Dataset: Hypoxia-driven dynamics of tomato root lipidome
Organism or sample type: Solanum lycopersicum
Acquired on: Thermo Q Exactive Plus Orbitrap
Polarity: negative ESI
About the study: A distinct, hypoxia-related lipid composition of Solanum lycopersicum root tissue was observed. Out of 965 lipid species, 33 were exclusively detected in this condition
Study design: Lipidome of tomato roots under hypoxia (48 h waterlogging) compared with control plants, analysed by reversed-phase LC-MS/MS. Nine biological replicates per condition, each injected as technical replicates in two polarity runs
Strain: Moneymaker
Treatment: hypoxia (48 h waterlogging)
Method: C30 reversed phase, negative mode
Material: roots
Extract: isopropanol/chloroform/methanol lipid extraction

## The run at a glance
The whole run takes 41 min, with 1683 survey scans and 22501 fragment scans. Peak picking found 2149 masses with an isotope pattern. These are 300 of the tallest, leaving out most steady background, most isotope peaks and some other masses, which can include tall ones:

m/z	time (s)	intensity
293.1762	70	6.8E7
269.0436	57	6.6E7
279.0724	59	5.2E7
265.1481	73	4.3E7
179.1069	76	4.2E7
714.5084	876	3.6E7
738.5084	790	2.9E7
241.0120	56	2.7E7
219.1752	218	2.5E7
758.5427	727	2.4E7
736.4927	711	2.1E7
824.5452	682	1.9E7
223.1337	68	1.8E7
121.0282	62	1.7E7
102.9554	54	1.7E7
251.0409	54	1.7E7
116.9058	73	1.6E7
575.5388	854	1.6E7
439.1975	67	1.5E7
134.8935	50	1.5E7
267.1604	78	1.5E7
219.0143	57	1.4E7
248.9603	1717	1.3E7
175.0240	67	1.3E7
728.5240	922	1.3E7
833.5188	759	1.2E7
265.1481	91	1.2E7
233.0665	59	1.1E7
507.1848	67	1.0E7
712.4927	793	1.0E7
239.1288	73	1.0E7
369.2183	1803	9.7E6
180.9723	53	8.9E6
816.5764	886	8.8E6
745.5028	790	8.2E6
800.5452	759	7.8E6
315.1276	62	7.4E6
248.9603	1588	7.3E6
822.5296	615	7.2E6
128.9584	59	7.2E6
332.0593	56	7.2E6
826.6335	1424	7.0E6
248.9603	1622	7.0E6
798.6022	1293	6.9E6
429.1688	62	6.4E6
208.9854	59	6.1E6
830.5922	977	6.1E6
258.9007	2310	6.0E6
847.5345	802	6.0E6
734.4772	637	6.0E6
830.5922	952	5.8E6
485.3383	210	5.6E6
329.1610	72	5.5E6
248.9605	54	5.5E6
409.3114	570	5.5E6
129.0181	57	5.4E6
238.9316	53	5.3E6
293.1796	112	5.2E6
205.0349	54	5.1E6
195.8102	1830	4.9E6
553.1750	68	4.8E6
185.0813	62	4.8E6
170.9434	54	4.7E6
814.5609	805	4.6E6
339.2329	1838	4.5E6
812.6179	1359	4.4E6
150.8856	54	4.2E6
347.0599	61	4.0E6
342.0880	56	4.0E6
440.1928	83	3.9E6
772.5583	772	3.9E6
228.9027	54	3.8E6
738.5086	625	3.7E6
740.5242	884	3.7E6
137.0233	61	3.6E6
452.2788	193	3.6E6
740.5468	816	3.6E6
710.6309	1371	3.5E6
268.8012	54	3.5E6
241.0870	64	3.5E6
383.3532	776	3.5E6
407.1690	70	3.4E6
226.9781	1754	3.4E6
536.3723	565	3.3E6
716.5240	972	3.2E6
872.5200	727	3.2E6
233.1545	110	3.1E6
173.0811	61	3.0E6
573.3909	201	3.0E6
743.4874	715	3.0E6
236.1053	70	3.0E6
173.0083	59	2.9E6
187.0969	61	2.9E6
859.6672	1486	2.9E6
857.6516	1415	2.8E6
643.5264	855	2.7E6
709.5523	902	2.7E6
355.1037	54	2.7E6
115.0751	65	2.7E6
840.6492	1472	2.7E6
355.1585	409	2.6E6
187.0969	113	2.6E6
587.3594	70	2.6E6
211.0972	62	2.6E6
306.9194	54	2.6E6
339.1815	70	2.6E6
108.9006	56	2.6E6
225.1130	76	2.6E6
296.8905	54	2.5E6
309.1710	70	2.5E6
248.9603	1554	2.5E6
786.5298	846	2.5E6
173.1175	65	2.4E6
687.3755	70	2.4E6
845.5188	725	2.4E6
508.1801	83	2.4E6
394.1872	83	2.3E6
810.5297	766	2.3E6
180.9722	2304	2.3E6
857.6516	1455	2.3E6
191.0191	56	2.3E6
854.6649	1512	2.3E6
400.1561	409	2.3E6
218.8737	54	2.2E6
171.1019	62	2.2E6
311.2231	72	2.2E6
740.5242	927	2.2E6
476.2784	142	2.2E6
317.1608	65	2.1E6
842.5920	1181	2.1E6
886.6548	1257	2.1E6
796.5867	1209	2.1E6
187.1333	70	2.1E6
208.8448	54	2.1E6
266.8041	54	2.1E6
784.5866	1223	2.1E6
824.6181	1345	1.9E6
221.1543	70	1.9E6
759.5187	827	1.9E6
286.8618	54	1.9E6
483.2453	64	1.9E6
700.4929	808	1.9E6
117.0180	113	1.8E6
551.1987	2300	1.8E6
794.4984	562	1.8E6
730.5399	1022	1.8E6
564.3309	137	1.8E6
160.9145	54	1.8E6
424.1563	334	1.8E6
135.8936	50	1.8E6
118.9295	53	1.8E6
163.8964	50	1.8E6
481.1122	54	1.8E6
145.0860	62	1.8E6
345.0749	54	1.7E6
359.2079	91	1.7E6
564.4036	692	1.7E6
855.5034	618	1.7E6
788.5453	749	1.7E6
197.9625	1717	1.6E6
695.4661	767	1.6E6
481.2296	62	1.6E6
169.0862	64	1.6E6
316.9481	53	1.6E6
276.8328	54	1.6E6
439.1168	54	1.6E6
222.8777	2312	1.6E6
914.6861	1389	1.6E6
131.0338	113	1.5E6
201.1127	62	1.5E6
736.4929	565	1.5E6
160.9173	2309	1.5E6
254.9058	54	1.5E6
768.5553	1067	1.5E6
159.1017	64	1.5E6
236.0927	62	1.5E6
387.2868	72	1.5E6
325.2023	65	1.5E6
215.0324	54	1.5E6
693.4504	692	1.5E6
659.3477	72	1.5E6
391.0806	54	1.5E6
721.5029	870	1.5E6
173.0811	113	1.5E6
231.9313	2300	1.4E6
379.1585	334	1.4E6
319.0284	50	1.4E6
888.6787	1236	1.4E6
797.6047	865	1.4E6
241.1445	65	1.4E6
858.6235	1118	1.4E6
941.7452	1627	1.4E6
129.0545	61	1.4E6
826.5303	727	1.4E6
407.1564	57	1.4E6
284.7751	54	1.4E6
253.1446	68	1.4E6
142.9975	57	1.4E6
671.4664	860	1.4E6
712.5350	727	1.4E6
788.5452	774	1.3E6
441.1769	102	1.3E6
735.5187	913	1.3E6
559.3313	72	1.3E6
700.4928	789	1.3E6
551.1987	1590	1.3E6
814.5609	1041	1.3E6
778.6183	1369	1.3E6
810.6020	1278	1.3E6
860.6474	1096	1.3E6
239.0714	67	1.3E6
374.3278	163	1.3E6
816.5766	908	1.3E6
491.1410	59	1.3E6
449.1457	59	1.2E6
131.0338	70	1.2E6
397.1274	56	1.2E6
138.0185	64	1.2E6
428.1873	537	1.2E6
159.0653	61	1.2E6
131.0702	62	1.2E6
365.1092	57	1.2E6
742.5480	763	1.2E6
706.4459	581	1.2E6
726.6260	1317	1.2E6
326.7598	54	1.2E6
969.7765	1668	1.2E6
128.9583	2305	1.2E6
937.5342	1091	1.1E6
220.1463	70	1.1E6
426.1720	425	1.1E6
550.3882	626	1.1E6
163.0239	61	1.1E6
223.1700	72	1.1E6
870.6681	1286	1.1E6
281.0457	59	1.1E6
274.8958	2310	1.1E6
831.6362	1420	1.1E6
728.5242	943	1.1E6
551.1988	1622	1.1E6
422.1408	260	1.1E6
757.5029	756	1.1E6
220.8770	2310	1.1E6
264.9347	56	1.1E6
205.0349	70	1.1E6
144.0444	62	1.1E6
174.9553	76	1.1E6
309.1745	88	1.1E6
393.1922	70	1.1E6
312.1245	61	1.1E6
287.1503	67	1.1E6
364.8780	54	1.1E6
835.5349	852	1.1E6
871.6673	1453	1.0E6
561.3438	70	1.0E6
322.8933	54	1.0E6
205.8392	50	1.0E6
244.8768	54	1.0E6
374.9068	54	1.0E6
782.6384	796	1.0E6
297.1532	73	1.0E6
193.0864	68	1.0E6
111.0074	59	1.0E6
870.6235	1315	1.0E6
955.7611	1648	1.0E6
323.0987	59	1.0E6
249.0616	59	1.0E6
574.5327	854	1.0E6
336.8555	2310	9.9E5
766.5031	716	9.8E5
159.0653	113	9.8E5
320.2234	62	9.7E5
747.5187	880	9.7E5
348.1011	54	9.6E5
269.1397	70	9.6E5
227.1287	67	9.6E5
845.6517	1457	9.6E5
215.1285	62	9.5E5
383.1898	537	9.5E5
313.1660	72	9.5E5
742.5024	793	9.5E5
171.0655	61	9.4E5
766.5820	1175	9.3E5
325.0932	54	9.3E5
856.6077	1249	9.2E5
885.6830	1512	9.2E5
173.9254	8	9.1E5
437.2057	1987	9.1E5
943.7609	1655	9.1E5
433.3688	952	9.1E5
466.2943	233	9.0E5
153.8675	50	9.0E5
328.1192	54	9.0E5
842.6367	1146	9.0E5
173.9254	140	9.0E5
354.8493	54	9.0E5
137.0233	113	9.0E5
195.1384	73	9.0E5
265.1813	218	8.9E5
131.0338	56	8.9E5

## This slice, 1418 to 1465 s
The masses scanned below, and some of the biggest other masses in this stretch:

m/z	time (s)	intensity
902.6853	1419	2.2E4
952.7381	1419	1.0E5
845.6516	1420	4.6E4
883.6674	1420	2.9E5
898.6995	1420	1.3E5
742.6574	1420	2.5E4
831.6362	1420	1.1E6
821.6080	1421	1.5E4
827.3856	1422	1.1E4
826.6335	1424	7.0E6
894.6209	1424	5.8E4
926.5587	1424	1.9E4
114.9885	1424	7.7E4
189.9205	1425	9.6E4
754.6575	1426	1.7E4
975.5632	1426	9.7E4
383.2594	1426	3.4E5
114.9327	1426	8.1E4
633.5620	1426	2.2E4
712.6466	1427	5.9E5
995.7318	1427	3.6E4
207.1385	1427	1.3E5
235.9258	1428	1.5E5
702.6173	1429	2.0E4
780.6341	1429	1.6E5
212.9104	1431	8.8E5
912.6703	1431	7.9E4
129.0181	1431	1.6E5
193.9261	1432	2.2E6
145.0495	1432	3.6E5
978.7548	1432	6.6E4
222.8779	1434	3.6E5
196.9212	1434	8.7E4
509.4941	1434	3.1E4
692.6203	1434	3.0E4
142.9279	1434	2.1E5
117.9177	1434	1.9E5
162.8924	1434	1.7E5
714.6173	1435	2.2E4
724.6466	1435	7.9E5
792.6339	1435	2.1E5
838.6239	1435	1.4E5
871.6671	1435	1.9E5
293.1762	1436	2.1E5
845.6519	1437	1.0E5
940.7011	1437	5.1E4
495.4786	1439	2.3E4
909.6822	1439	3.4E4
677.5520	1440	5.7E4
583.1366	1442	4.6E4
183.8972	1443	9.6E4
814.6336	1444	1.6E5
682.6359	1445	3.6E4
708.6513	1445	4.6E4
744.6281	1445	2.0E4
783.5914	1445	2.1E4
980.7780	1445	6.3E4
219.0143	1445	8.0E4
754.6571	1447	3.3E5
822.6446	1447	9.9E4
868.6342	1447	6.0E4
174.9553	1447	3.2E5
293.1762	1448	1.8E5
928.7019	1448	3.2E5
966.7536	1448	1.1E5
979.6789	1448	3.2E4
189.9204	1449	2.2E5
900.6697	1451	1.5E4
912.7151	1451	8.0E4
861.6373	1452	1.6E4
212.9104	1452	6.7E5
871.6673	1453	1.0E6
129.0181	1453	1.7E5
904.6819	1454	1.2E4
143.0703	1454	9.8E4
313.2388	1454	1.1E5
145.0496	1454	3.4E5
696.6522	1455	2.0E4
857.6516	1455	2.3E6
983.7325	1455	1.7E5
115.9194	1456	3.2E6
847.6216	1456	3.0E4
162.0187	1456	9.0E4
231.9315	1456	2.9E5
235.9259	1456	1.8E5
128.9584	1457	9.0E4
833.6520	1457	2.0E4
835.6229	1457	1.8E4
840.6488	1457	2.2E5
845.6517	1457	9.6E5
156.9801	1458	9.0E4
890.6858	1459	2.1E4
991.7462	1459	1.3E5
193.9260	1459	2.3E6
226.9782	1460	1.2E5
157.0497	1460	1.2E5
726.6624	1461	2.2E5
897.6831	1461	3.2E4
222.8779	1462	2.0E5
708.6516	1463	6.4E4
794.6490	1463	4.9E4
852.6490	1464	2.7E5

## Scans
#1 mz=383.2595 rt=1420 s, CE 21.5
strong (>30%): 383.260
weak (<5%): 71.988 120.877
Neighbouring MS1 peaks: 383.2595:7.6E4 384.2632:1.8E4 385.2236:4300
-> Ion formula probably C25H35O3-. A better scan would help confirm this.

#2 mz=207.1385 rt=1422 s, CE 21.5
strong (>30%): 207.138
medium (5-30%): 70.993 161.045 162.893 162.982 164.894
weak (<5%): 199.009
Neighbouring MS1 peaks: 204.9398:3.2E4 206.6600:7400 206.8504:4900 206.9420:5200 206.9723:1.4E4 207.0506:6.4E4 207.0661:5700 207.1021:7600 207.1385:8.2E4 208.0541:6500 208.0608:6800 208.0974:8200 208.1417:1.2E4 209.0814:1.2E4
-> Likely inorganic or metal-containing ion. A better scan would help confirm this. Estimated probability 0.78. The spectrum may be mixed.

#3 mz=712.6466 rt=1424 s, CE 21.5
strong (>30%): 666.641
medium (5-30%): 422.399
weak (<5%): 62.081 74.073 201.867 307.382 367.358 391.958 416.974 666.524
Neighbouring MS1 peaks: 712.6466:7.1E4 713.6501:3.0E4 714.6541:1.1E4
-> Losses from the precursor: CH2O2 to 666.641. Ranked ion formulas (unconfirmed): C43H86NO6- 0.90.

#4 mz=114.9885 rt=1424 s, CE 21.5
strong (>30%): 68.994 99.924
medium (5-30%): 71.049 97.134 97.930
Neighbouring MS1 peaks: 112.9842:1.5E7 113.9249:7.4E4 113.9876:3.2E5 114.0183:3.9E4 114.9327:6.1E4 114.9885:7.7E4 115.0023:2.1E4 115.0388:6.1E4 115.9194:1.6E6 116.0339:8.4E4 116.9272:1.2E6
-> Likely inorganic or metal-containing ion. A better scan would help confirm this. Estimated probability 0.78. The spectrum may be mixed.

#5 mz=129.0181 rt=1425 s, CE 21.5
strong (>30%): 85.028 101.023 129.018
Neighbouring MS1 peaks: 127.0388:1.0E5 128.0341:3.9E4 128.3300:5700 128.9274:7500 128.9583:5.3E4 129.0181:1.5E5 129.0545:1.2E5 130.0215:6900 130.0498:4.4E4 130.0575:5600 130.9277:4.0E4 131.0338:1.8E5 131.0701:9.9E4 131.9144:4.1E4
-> Ion formula probably C5H5O4-. The spectrum may be mixed.

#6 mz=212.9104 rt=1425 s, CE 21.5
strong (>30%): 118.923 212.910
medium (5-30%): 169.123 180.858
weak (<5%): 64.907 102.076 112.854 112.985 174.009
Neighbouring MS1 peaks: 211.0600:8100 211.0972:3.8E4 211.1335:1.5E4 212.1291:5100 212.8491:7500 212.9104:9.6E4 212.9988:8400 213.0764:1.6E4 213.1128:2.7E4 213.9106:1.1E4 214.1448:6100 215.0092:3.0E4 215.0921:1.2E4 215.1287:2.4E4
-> Likely inorganic or metal-containing ion. Estimated probability 0.80.

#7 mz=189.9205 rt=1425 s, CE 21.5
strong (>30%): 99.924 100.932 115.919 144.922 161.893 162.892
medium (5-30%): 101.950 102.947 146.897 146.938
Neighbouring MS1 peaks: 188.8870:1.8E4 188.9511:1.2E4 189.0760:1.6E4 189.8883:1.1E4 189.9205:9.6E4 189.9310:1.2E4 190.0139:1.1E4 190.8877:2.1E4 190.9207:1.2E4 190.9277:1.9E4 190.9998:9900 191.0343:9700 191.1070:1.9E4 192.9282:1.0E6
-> Likely inorganic or metal-containing ion. Estimated probability 0.80.

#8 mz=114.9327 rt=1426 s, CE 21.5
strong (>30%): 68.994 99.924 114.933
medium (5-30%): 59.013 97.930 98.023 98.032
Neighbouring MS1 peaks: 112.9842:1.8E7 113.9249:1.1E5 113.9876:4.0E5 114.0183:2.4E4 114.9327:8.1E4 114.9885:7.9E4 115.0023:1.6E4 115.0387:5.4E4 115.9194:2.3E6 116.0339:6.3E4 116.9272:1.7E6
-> Likely inorganic or metal-containing ion. A better scan would help confirm this. Estimated probability 0.78. The spectrum may be mixed.

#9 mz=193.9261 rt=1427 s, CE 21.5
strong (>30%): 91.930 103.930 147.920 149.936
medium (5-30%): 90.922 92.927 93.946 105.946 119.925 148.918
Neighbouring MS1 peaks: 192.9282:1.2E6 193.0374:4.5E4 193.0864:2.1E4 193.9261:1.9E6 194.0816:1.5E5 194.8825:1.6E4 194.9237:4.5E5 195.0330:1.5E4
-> Likely inorganic or metal-containing ion. Estimated probability 0.80.

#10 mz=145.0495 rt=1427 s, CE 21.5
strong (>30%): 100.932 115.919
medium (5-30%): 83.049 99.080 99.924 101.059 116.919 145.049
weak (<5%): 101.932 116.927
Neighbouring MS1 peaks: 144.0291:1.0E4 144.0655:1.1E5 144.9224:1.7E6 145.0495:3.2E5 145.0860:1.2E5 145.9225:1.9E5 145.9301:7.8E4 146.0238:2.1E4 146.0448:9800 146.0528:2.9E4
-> Likely inorganic or metal-containing ion. Estimated probability 0.80. The spectrum may be mixed.

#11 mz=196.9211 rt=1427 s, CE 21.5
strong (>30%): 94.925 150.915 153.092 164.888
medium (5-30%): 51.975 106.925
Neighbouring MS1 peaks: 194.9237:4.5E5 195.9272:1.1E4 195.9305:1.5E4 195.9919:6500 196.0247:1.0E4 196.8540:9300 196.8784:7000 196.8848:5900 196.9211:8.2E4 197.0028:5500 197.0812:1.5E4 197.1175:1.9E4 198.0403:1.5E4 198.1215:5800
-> Likely inorganic or metal-containing ion. Estimated probability 0.80.

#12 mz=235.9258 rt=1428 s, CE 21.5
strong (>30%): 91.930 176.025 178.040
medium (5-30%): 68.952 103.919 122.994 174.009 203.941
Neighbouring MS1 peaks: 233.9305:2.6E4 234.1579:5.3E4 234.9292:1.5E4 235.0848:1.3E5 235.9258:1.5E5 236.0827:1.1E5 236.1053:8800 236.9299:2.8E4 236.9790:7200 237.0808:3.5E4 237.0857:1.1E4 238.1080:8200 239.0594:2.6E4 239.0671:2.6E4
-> Likely inorganic or metal-containing ion. A better scan would help confirm this. Estimated probability 0.78.

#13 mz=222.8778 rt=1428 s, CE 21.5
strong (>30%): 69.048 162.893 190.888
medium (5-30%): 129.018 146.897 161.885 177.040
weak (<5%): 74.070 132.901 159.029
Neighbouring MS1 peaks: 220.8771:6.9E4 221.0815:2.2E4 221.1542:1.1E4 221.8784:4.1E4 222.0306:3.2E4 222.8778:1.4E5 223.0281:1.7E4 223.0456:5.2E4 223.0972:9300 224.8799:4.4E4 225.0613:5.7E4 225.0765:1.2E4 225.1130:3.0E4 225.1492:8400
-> Likely inorganic or metal-containing ion. Estimated probability 0.80.

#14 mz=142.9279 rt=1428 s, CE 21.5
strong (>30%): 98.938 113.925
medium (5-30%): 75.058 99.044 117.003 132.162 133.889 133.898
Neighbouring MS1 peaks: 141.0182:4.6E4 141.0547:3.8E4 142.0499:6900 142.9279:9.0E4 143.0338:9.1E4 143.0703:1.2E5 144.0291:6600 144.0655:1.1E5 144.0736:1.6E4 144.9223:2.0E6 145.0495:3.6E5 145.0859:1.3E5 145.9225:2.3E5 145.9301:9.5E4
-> Likely inorganic or metal-containing ion. A better scan would help confirm this. Estimated probability 0.78. The spectrum may be mixed.

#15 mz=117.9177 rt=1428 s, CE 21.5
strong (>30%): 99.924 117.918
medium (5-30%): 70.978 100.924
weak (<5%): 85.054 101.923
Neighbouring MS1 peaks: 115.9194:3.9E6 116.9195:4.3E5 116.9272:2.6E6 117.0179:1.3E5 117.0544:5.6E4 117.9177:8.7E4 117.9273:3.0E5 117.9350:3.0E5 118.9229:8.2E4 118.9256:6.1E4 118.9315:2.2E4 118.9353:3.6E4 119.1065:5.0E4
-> Likely inorganic or metal-containing ion. A better scan would help confirm this. Estimated probability 0.78. The spectrum may be mixed.

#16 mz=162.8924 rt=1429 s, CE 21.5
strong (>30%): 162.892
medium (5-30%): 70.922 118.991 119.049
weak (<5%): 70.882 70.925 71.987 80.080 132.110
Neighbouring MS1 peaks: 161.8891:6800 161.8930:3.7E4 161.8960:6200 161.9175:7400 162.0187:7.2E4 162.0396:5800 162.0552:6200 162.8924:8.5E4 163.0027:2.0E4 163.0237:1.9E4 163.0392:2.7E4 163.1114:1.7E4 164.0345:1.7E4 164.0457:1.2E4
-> Likely inorganic or metal-containing ion. A better scan would help confirm this. Estimated probability 0.78.

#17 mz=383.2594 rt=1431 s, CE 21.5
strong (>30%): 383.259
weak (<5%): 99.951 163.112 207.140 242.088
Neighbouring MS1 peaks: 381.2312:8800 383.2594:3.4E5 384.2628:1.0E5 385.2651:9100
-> The ion is C25H35O3-. Estimated probability 0.96.
Annotated peaks: m/z 163.112 C11H15O- | m/z 207.140 C13H19O2- | m/z 383.259 precursor

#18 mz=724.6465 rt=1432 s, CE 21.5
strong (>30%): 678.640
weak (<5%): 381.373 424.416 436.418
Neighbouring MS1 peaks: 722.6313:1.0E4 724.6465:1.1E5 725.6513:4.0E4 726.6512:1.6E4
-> The ion is C44H86NO6-. Estimated probability 1.00. Class: Sphingolipids.
Annotated peaks: m/z 678.640 C43H84NO4- loss of CH2O2

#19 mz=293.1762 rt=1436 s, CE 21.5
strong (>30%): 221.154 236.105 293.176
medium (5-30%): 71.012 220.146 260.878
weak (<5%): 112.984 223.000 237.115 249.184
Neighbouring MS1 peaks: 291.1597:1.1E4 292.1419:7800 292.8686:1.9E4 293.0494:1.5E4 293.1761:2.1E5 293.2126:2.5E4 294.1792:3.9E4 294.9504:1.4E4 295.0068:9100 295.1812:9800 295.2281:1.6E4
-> Likely formula C17H26O4 ([M-H]-, ion C17H25O4-). Estimated probability 0.99.
Candidates for C17H26O4 [M-H]-, with the chance of each: CC(C)(C)C1=CC(O)(CCC(=O)O)C=C(C(C)(C)C)C1=O: 0.37 | CCOC(=O)C1=CC(O)(C(C)(C)C)C(=O)C(C(C)(C)C)=C1: 0.04 | (3,5-ditert-butyl-4-hydroxyphenyl) 3-hydroxypropanoate, CC(C)(C)c1cc(OC(=O)CCO)cc(C(C)(C)C)c1O: 0.04 | none of these: 0.55
Annotated peaks: m/z 221.154 C14H21O2- loss of C3H4O2 | m/z 236.105 C13H16O4-• | m/z 293.176 precursor

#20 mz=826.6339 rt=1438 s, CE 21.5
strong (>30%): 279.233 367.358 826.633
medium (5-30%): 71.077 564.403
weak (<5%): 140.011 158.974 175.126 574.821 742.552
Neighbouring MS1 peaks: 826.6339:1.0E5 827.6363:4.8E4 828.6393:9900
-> Level 3: PE 18:2_24:0 | C47H90NO8P | [M-H]-.
Annotated peaks: m/z 279.233 C18H31O2- | m/z 367.358 C24H47O2- | m/z 564.403 C29H59NO7P- | m/z 826.633 precursor

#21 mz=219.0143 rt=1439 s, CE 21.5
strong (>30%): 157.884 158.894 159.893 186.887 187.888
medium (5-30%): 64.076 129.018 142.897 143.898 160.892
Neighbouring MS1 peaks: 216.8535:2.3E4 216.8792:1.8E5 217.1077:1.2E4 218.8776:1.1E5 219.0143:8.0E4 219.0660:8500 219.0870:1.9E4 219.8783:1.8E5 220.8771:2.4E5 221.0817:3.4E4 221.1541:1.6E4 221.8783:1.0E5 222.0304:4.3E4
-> Likely inorganic or metal-containing ion. Estimated probability 0.80. The spectrum may be mixed.

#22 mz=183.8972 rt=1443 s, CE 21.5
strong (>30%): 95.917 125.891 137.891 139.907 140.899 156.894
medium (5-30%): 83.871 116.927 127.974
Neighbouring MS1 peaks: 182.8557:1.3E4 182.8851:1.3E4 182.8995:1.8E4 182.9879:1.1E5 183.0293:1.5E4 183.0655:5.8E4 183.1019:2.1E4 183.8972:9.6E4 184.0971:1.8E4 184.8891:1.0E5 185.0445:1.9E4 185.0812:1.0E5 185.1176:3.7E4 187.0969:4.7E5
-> Likely inorganic or metal-containing ion. Estimated probability 0.80.

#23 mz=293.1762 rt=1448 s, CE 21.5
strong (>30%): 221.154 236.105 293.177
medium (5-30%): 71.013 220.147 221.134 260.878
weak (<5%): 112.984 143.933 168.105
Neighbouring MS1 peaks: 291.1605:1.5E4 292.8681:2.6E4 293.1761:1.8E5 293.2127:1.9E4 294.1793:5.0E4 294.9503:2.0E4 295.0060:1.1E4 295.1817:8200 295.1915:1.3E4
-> The ion is C17H25O4-. Estimated probability 1.00.
Annotated peaks: m/z 221.134 C17H17- | m/z 221.154 C14H21O2- loss of C3H4O2 | m/z 236.105 C13H16O4-• | m/z 293.177 precursor

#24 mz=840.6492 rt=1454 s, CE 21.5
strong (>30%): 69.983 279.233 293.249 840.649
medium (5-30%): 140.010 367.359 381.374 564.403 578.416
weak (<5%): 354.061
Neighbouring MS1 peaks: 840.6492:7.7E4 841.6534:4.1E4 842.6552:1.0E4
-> Level 3: PE 43:2 | C48H92NO8P | [M-H]-.
Annotated peaks: m/z 279.233 C18H31O2- | m/z 293.249 C19H33O2- | m/z 367.359 C24H47O2- | m/z 381.374 C25H49O2- | m/z 564.403 C29H59NO7P- | m/z 840.649 precursor

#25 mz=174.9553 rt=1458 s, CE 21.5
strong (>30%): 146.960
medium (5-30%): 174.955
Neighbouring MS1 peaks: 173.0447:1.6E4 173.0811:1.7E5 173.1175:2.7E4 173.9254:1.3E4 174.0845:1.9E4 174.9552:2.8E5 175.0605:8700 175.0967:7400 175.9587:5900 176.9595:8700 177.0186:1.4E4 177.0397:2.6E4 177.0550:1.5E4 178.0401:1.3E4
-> Likely inorganic or metal-containing ion. A better scan would help confirm this. Estimated probability 0.78.

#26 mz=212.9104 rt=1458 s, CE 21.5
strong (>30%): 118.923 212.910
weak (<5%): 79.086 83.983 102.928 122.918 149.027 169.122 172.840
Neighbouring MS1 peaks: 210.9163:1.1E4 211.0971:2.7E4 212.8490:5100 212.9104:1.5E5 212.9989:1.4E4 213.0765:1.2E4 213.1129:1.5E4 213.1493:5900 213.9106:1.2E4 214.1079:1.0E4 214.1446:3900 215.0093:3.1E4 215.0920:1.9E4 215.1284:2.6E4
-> Likely inorganic or metal-containing ion. A better scan would help confirm this. Estimated probability 0.78.

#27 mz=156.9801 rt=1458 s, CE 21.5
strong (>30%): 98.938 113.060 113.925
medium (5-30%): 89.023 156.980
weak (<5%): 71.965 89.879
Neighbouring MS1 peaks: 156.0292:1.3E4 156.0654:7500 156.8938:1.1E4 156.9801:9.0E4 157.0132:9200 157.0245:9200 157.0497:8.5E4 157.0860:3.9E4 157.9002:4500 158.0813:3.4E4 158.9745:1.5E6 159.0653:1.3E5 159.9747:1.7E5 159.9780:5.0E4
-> Likely inorganic or metal-containing ion. Estimated probability 0.80. The spectrum may be mixed.

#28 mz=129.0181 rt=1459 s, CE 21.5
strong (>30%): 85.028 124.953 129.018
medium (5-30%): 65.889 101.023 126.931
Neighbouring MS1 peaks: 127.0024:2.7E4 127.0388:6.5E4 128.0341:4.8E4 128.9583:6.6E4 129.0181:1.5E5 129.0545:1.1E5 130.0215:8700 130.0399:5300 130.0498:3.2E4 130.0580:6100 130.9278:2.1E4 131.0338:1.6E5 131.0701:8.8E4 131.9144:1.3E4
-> Likely inorganic or metal-containing ion. A better scan would help confirm this. Estimated probability 0.78. The spectrum may be mixed.

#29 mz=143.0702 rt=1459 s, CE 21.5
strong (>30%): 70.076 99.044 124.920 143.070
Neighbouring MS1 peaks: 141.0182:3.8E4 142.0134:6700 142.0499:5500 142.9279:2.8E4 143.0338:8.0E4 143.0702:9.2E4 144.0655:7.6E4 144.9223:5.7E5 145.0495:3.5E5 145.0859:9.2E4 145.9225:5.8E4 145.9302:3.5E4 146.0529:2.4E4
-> Likely inorganic or metal-containing ion. A better scan would help confirm this. Estimated probability 0.78. The spectrum may be mixed.

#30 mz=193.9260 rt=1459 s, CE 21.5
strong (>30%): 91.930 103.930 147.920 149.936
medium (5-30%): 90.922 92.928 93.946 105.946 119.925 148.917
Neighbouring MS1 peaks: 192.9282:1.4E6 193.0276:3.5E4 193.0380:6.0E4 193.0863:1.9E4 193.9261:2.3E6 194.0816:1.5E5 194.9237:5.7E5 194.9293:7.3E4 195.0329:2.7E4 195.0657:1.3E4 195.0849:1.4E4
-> Likely inorganic or metal-containing ion. Estimated probability 0.80.

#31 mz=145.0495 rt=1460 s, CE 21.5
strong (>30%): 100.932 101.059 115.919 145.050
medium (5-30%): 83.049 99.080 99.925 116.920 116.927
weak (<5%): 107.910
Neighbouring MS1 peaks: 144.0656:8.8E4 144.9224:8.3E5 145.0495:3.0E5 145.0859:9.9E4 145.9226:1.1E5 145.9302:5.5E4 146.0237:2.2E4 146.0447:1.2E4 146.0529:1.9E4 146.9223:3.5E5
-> Likely inorganic or metal-containing ion. A better scan would help confirm this. Estimated probability 0.78. The spectrum may be mixed.

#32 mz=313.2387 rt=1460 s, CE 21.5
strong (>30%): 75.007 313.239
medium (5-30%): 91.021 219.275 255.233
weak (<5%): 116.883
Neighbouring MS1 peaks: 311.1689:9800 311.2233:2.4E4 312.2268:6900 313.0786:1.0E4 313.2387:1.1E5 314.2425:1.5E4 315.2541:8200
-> Likely formula C18H34O4 ([M-H]-, ion C18H33O4-).

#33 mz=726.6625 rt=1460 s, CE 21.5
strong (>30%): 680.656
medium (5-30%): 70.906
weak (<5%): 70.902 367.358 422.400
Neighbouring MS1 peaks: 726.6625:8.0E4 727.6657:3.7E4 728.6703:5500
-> The ion is C44H88NO6-. Estimated probability 1.00. Class: Sphingolipids.
Annotated peaks: m/z 680.656 C43H86NO4- loss of CH2O2

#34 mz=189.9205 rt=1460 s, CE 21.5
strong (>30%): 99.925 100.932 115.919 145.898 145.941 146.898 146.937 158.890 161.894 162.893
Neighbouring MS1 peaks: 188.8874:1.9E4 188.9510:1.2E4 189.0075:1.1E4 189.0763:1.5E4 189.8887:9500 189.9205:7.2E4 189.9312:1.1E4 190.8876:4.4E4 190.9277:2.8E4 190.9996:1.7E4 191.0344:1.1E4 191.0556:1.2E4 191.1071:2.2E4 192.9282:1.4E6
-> Likely inorganic or metal-containing ion. Estimated probability 0.80.

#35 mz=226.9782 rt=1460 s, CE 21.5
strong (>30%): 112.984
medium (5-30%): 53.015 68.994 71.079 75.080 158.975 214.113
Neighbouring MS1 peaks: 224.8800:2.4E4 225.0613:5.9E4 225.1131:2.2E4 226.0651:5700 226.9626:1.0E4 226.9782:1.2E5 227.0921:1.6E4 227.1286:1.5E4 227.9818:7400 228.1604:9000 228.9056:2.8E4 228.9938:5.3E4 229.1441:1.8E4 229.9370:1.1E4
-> Likely inorganic or metal-containing ion. A better scan would help confirm this. Estimated probability 0.78.

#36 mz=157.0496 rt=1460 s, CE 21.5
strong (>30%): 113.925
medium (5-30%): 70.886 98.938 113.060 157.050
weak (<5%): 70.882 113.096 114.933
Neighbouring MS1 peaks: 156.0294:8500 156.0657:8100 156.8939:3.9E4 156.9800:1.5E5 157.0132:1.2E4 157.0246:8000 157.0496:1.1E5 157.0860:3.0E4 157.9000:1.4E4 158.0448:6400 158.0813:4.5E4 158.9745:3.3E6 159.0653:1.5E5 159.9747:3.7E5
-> Likely inorganic or metal-containing ion. Estimated probability 0.80. The spectrum may be mixed.

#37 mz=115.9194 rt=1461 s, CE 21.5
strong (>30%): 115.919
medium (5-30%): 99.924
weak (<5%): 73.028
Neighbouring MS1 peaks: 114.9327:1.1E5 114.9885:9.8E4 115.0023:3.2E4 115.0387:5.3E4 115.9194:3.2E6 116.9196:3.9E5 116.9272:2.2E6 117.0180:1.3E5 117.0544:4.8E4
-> Likely inorganic or metal-containing ion. A better scan would help confirm this. Estimated probability 0.78.

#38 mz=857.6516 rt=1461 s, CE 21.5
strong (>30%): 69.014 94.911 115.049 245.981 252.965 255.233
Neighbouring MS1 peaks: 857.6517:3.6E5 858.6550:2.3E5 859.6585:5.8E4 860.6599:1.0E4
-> Ion formula probably C52H89O9-. A better scan would help confirm this. Some main peaks are unassigned, so the spectrum may be mixed.

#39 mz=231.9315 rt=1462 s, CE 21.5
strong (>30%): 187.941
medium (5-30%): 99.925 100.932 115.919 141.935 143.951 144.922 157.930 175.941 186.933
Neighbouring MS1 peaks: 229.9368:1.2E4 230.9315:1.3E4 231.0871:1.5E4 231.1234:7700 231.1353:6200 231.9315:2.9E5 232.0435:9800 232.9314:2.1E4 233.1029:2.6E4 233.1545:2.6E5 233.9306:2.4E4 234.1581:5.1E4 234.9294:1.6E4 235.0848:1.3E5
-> Likely inorganic or metal-containing ion. Estimated probability 0.80.

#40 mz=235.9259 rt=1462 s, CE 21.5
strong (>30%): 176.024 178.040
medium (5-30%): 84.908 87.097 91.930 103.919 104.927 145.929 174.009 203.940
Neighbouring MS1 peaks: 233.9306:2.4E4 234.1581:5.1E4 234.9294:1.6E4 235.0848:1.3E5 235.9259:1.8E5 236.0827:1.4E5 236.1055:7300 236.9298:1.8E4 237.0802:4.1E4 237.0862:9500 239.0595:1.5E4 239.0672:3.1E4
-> Likely inorganic or metal-containing ion. Estimated probability 0.80.

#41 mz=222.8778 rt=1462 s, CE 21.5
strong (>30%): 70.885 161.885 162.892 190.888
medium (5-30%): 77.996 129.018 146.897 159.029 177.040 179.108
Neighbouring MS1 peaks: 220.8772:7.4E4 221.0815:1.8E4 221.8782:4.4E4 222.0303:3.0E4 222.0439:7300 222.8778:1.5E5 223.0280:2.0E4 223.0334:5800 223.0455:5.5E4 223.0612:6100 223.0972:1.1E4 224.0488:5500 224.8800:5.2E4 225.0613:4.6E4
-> Likely inorganic or metal-containing ion. Estimated probability 0.80.

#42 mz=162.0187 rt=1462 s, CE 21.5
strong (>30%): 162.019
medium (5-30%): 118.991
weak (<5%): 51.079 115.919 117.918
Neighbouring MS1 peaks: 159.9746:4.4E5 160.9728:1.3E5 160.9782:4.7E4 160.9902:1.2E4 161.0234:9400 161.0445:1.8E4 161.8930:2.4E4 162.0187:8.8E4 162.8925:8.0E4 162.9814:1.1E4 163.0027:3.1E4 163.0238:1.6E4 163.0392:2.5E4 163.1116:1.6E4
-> Likely inorganic or metal-containing ion. A better scan would help confirm this. Estimated probability 0.78.

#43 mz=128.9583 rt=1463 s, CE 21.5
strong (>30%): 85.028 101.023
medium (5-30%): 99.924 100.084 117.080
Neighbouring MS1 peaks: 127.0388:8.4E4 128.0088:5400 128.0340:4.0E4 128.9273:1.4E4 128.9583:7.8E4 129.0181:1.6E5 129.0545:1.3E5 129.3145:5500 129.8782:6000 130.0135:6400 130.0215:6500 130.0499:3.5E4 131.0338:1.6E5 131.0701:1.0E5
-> Likely inorganic or metal-containing ion. A better scan would help confirm this. Estimated probability 0.78. The spectrum may be mixed.

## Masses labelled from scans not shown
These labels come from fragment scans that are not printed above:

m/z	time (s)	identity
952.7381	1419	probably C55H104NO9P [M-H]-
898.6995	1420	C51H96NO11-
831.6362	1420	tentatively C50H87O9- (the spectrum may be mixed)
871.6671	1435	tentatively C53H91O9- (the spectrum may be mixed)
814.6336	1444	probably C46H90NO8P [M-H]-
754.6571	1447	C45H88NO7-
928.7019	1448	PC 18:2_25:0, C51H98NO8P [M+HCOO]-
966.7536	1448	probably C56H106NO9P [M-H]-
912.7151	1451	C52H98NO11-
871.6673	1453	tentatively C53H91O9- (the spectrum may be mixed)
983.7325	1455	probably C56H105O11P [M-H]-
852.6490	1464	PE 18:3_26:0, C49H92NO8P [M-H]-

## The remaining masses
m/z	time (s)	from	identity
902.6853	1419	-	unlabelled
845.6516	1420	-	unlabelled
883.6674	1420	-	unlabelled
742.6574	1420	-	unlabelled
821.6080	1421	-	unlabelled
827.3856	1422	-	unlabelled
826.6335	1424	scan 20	PE 18:2_24:0, C47H90NO8P [M-H]-
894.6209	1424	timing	probably [M-H+HCOONa]- of the molecule that gives 826.6335 (PE 18:2_24:0)
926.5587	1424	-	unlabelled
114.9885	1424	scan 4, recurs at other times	probably an inorganic or metal-containing ion (perhaps background, or a peak's tail)
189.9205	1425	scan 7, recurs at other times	probably an inorganic or metal-containing ion (perhaps background, or a peak's tail)
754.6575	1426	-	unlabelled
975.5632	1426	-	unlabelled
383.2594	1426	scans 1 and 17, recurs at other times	tentatively C25H35O3- (perhaps background, or a peak's tail)
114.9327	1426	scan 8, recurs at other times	probably an inorganic or metal-containing ion (perhaps background, or a peak's tail)
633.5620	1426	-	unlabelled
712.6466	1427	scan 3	unlabelled
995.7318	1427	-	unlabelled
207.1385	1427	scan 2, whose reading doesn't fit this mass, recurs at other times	unlabelled (perhaps background, or a peak's tail)
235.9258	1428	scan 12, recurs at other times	probably an inorganic or metal-containing ion (perhaps background, or a peak's tail)
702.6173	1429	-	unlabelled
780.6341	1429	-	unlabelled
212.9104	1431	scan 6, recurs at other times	probably an inorganic or metal-containing ion (perhaps background, or a peak's tail)
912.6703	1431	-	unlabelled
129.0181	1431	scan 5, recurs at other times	tentatively C5H5O4- (the spectrum may be mixed) (perhaps background, or a peak's tail)
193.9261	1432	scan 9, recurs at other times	probably an inorganic or metal-containing ion (perhaps background, or a peak's tail)
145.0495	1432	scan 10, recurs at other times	probably an inorganic or metal-containing ion (perhaps background, or a peak's tail)
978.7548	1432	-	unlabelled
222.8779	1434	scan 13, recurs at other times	probably an inorganic or metal-containing ion (perhaps background, or a peak's tail)
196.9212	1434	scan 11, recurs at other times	probably an inorganic or metal-containing ion (perhaps background, or a peak's tail)
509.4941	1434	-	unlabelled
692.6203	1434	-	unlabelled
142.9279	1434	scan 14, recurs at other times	probably an inorganic or metal-containing ion (perhaps background, or a peak's tail)
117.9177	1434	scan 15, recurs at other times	probably an inorganic or metal-containing ion (perhaps background, or a peak's tail)
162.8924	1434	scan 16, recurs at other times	probably an inorganic or metal-containing ion (perhaps background, or a peak's tail)
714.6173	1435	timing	probably [M+Cl]- of the molecule that gives 724.6466 (C43H85NO4)
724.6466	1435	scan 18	C44H86NO6-, which with 714.6173 and 792.6339 fits [M+HCOO]- of C43H85NO4
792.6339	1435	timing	probably [M+HCOO+HCOONa]- of the molecule that gives 724.6466 (C43H85NO4)
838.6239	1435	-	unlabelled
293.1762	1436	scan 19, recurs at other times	probably C17H26O4 [M-H]- (perhaps background, or a peak's tail)
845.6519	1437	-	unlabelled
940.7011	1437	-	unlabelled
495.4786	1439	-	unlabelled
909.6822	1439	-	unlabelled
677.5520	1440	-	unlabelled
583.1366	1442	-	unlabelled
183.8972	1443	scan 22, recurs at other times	probably an inorganic or metal-containing ion (perhaps background, or a peak's tail)
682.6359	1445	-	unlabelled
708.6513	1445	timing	probably [M-H]- of the molecule that gives 754.6571 (C44H87NO5)
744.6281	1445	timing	probably [M+Cl]- of the molecule that gives 754.6571 (C44H87NO5)
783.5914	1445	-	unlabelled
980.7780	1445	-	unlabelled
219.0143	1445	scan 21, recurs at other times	probably an inorganic or metal-containing ion (perhaps background, or a peak's tail)
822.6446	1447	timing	probably [M+HCOO+HCOONa]- of the molecule that gives 754.6571 (C44H87NO5)
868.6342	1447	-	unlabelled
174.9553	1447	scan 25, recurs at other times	probably an inorganic or metal-containing ion (perhaps background, or a peak's tail)
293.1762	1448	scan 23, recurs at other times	C17H25O4- (perhaps background, or a peak's tail)
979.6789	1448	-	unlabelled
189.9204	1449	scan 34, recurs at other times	probably an inorganic or metal-containing ion (perhaps background, or a peak's tail)
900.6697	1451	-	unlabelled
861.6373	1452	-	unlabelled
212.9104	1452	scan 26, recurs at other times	probably an inorganic or metal-containing ion (perhaps background, or a peak's tail)
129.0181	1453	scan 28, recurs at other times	probably an inorganic or metal-containing ion (perhaps background, or a peak's tail)
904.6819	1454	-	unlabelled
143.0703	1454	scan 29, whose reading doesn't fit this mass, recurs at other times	unlabelled (perhaps background, or a peak's tail)
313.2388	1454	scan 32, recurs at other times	probably C18H34O4 [M-H]- (perhaps background, or a peak's tail)
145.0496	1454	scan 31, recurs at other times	probably an inorganic or metal-containing ion (perhaps background, or a peak's tail)
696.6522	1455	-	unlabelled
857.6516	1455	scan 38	tentatively C52H89O9- (the spectrum may be mixed)
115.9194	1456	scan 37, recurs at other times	probably an inorganic or metal-containing ion (perhaps background, or a peak's tail)
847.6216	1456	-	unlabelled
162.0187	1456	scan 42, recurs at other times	probably an inorganic or metal-containing ion (perhaps background, or a peak's tail)
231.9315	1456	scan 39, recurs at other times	probably an inorganic or metal-containing ion (perhaps background, or a peak's tail)
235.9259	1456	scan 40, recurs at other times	probably an inorganic or metal-containing ion (perhaps background, or a peak's tail)
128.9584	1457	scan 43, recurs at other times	probably an inorganic or metal-containing ion (perhaps background, or a peak's tail)
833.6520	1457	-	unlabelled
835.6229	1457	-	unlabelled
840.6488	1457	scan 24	PE 43:2, C48H92NO8P [M-H]-
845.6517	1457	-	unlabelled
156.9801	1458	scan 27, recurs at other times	probably an inorganic or metal-containing ion (perhaps background, or a peak's tail)
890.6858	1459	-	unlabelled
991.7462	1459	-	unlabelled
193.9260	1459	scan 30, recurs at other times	probably an inorganic or metal-containing ion (perhaps background, or a peak's tail)
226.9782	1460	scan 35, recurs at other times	probably an inorganic or metal-containing ion (perhaps background, or a peak's tail)
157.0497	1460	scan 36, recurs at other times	probably an inorganic or metal-containing ion (perhaps background, or a peak's tail)
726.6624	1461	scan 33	C44H88NO6-
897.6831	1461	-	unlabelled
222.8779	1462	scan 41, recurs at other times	probably an inorganic or metal-containing ion (perhaps background, or a peak's tail)
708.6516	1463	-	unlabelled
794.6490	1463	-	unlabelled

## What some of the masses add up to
- At 1424 s, 2 masses probably come from one molecule, PE 18:2_24:0 (C47H90NO8P): 826.6335 [M-H]- and 894.6209 [M-H+HCOONa]-.
- At 1435 s, 3 masses probably come from one molecule, C43H85NO4: 724.6466 [M+HCOO]-, 714.6173 [M+Cl]- and 792.6339 [M+HCOO+HCOONa]-.
- At 1447 s, 4 masses probably come from one molecule, C44H87NO5: 754.6571 [M+HCOO]-, 708.6513 [M-H]-, 744.6281 [M+Cl]- and 822.6446 [M+HCOO+HCOONa]-.